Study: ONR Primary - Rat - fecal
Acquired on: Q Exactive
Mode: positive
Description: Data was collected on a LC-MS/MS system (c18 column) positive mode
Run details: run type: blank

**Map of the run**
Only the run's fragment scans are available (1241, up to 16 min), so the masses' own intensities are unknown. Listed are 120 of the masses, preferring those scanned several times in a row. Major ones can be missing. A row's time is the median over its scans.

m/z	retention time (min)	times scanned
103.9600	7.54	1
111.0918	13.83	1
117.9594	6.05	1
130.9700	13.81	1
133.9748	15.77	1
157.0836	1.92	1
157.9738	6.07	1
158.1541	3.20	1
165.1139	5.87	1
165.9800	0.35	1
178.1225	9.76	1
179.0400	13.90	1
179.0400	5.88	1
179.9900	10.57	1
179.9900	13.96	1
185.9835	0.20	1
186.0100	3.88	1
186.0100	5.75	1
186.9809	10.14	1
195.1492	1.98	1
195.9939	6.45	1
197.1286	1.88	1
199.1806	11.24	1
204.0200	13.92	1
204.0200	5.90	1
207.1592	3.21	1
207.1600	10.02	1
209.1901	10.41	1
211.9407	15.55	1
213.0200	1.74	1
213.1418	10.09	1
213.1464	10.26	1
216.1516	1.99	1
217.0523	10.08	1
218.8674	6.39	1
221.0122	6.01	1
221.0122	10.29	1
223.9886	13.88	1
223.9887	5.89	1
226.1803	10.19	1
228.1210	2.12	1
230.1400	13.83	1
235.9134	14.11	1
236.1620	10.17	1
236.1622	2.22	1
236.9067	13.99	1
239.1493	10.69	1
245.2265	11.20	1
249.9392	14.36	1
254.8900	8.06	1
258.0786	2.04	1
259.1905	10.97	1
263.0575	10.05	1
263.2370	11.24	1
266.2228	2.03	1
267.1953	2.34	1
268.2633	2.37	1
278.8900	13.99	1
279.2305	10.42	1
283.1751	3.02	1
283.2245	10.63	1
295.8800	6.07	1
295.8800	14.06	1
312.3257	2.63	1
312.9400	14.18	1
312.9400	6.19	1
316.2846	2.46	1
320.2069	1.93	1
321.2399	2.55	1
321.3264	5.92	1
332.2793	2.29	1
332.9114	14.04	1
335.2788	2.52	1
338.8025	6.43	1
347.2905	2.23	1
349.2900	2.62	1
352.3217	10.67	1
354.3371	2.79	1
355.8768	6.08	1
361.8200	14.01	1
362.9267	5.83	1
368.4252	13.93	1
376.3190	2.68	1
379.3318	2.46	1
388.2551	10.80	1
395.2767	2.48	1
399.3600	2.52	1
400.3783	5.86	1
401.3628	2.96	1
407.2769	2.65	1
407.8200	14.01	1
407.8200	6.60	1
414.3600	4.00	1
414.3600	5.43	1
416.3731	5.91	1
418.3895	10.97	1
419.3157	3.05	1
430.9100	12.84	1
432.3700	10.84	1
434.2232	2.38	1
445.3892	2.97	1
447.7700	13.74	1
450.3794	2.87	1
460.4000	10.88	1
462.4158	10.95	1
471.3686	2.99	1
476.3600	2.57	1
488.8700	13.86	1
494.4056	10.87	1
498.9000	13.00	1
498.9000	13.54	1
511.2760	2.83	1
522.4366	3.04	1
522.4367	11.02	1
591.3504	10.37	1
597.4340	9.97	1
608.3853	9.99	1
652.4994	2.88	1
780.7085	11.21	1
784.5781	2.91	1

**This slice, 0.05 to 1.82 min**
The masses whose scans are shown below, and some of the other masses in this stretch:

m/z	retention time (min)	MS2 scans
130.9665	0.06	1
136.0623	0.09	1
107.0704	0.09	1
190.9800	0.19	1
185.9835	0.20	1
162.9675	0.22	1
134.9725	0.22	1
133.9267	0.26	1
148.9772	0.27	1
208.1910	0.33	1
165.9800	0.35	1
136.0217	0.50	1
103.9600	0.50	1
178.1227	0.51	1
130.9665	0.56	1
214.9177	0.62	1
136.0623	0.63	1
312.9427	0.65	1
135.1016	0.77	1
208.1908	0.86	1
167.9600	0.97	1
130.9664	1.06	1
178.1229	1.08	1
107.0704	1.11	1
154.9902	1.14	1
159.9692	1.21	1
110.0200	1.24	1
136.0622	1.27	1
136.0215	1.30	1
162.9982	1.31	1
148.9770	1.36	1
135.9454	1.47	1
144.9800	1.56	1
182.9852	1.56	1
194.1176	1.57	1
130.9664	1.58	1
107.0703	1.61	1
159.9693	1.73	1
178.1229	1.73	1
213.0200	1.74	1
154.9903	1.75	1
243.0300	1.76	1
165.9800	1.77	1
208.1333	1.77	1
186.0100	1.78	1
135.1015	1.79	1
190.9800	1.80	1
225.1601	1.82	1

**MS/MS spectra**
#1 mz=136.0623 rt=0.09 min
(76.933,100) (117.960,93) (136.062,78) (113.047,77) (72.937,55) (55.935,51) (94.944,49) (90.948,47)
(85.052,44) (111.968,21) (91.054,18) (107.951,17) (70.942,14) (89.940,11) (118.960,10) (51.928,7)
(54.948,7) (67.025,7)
Ion formula probably C5H6N5+. The call may need more than this one scan.

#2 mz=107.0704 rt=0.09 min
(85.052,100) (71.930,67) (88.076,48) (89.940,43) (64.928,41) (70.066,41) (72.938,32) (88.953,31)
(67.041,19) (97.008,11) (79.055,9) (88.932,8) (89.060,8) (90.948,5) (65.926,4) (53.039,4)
Low-mass fragments fit 89.060 C4H9O2+, 70.066 C4H8N+. Often a marker: 70.066 (proline immonium); isomers are possible.

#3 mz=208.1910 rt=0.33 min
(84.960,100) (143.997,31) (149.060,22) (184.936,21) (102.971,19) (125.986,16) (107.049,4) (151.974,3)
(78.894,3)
Ion formula probably C10H26NO3+. The call may need more than this one scan. Much of the strong signal is not assigned to this ion.

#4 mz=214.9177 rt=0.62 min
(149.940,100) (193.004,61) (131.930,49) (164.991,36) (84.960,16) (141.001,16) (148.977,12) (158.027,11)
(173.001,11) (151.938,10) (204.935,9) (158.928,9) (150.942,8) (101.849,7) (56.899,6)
Reads as inorganic or metal-containing ion.

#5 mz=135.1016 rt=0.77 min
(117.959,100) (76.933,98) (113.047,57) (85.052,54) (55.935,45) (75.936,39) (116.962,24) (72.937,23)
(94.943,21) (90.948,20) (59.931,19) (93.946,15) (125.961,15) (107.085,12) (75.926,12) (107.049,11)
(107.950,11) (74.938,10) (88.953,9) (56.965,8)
Ion formula probably C6H15O3+. The call may need more than this one scan. Much of the strong signal is not assigned to this ion.

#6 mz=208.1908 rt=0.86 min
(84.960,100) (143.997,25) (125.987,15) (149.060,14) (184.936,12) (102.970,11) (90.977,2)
Ion formula probably C10H26NO3+. The call may need more than this one scan. Much of the strong signal is not assigned to this ion.

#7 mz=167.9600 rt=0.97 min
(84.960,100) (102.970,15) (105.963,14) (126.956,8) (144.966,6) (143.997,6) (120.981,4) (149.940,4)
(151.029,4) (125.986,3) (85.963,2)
Reads as inorganic or metal-containing ion.

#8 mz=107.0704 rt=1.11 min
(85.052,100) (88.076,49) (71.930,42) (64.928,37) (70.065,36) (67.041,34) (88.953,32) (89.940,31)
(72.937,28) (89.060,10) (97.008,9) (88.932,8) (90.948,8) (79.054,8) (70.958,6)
Losses from the precursor: H2O to 89.060. Low-mass fragments fit 89.060 C4H9O2+, 70.065 C4H8N+. Often a marker: 70.065 (proline immonium); isomers are possible.

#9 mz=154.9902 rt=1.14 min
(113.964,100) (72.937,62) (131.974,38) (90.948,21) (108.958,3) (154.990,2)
Reads as inorganic or metal-containing ion.

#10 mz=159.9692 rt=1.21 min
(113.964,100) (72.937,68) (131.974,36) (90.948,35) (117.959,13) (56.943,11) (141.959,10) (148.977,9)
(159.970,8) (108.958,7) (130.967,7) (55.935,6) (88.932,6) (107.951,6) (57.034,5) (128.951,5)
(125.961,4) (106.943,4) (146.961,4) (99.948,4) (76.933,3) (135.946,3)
Reads as inorganic or metal-containing ion.

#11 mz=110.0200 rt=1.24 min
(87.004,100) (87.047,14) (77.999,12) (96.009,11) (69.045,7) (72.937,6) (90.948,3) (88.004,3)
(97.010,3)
Reads as inorganic or metal-containing ion. A better scan would help confirm this.

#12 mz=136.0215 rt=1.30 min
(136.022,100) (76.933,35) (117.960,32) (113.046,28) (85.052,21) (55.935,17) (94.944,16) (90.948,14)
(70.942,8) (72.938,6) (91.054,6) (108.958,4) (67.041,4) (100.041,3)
Reads as inorganic or metal-containing ion.

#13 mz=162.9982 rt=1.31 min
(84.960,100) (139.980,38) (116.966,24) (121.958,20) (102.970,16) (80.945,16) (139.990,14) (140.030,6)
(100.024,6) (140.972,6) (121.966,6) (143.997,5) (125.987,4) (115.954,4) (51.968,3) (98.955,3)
Reads as inorganic or metal-containing ion.

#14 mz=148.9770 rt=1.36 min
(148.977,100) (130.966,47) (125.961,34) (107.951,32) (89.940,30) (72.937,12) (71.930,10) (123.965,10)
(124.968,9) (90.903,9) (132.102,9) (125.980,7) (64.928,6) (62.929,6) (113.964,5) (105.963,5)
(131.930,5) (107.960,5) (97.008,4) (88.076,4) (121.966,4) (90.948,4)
Reads as inorganic or metal-containing ion.

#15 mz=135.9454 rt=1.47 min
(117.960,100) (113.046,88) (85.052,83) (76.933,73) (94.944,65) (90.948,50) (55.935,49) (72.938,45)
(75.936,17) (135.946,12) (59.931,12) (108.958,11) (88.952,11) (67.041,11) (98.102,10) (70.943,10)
Reads as inorganic or metal-containing ion.

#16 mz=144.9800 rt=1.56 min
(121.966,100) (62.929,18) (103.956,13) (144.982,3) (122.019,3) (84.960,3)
Reads as inorganic or metal-containing ion.

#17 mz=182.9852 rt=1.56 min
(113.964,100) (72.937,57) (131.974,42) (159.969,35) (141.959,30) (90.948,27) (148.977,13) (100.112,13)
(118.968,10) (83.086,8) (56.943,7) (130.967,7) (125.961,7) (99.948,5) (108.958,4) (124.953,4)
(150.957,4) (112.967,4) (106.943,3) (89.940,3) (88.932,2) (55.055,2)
Reads as inorganic or metal-containing ion.

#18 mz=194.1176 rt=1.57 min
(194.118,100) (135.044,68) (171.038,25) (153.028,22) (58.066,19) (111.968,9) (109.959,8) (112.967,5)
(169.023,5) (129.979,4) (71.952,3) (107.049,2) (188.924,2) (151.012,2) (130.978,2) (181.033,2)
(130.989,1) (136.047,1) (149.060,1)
C11H16NO2+; most likely C11H16NO2 as [M]+. No structure assigned. A better scan would help confirm this.
Peak formulas, by exact mass: m/z 58.066 C3H8N+; m/z 135.044 C8H7O2+ (C3H9N lost); m/z 194.118 C11H16NO2+ (precursor)
Chance of each structure for C11H16NO2 [M]+: (4-carboxyphenyl)methyl-trimethylazanium, C[N+](C)(C)Cc1ccc(C(=O)O)cc1: 43%; (3-carboxyphenyl)methyl-trimethylazanium, C[N+](C)(C)Cc1cccc(C(=O)O)c1: 3%; none of these: 54%

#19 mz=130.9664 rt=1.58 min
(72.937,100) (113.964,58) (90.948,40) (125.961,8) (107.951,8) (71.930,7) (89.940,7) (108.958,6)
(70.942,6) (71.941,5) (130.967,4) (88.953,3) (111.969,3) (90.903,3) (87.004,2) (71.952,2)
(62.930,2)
Reads as inorganic or metal-containing ion.

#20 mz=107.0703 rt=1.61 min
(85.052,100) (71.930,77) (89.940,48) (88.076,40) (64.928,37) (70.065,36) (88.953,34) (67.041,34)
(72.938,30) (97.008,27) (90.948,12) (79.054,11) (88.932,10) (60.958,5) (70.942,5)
Low-mass fragments fit 70.065 C4H8N+. Often a marker: 70.065 (proline immonium); isomers are possible.

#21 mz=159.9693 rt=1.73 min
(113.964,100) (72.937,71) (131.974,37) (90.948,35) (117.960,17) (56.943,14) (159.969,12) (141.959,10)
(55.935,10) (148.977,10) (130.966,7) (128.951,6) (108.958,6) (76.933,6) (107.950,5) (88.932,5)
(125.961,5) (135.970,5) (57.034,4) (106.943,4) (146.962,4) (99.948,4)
Reads as inorganic or metal-containing ion.

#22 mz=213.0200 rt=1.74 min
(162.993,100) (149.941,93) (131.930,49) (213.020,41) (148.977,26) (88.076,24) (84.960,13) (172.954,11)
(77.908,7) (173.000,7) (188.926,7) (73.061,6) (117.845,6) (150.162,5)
Reads as inorganic or metal-containing ion.

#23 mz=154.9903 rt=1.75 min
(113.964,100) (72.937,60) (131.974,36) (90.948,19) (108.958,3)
Reads as inorganic or metal-containing ion.

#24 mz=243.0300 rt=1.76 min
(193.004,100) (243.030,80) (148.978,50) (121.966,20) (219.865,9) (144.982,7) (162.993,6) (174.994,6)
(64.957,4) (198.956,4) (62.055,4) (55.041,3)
Reads as metal adduct ion.

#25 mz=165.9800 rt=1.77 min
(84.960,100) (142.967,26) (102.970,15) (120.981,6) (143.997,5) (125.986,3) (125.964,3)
Reads as inorganic or metal-containing ion.

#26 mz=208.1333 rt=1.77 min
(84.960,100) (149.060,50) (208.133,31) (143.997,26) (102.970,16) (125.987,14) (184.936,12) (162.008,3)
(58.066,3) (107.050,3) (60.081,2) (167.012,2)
The ion is C12H18NO2+. A better scan would help confirm this. Much of the strong signal is not assigned to this ion.

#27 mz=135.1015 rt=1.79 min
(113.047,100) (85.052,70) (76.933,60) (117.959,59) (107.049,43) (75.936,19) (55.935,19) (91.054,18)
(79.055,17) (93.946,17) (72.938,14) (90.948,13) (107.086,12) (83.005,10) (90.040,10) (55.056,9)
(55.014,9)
Ion formula probably C6H15O3+. The call may need more than this one scan. Much of the strong signal is not assigned to this ion.

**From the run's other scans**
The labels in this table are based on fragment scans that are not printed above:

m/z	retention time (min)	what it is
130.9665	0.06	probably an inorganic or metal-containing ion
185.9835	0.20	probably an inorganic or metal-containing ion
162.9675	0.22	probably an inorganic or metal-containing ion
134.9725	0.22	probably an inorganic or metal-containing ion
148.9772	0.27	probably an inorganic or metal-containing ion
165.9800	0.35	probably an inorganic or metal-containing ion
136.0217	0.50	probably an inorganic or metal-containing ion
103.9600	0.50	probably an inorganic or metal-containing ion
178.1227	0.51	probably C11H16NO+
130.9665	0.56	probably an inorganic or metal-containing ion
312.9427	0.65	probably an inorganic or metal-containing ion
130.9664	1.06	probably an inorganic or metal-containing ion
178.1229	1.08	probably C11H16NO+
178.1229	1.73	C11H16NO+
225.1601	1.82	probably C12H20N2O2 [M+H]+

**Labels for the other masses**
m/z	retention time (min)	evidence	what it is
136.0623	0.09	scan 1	tentatively C5H6N5+
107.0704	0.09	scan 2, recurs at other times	no label (perhaps background, or a peak's tail)
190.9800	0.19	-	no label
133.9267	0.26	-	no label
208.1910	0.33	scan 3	tentatively C10H26NO3+ (the spectrum may be mixed)
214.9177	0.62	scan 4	probably an inorganic or metal-containing ion
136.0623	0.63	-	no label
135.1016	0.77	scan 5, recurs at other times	tentatively C6H15O3+ (the spectrum may be mixed) (perhaps background, or a peak's tail)
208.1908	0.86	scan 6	tentatively C10H26NO3+ (the spectrum may be mixed)
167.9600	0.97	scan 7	probably an inorganic or metal-containing ion
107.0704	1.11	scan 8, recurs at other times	no label (perhaps background, or a peak's tail)
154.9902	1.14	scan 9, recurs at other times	probably an inorganic or metal-containing ion (perhaps background, or a peak's tail)
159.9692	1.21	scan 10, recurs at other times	probably an inorganic or metal-containing ion (perhaps background, or a peak's tail)
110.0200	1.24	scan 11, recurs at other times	probably an inorganic or metal-containing ion (perhaps background, or a peak's tail)
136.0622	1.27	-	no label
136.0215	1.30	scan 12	probably an inorganic or metal-containing ion
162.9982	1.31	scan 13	probably an inorganic or metal-containing ion
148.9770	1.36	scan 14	probably an inorganic or metal-containing ion
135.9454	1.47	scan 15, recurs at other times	probably an inorganic or metal-containing ion (perhaps background, or a peak's tail)
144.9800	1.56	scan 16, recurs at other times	probably an inorganic or metal-containing ion (perhaps background, or a peak's tail)
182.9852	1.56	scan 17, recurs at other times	probably an inorganic or metal-containing ion (perhaps background, or a peak's tail)
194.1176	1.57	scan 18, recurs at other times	probably C11H16NO2 [M]+ (perhaps background, or a peak's tail)
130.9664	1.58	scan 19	probably an inorganic or metal-containing ion
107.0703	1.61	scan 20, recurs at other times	no label (perhaps background, or a peak's tail)
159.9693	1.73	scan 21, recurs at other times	probably an inorganic or metal-containing ion (perhaps background, or a peak's tail)
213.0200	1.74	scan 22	probably an inorganic or metal-containing ion
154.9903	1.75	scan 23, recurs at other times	probably an inorganic or metal-containing ion (perhaps background, or a peak's tail)
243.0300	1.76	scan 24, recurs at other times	probably a metal adduct ion (perhaps background, or a peak's tail)
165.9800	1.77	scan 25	probably an inorganic or metal-containing ion
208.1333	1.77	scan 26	probably C12H18NO2+ (the spectrum may be mixed)
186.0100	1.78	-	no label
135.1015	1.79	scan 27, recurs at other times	tentatively C6H15O3+ (the spectrum may be mixed) (perhaps background, or a peak's tail)
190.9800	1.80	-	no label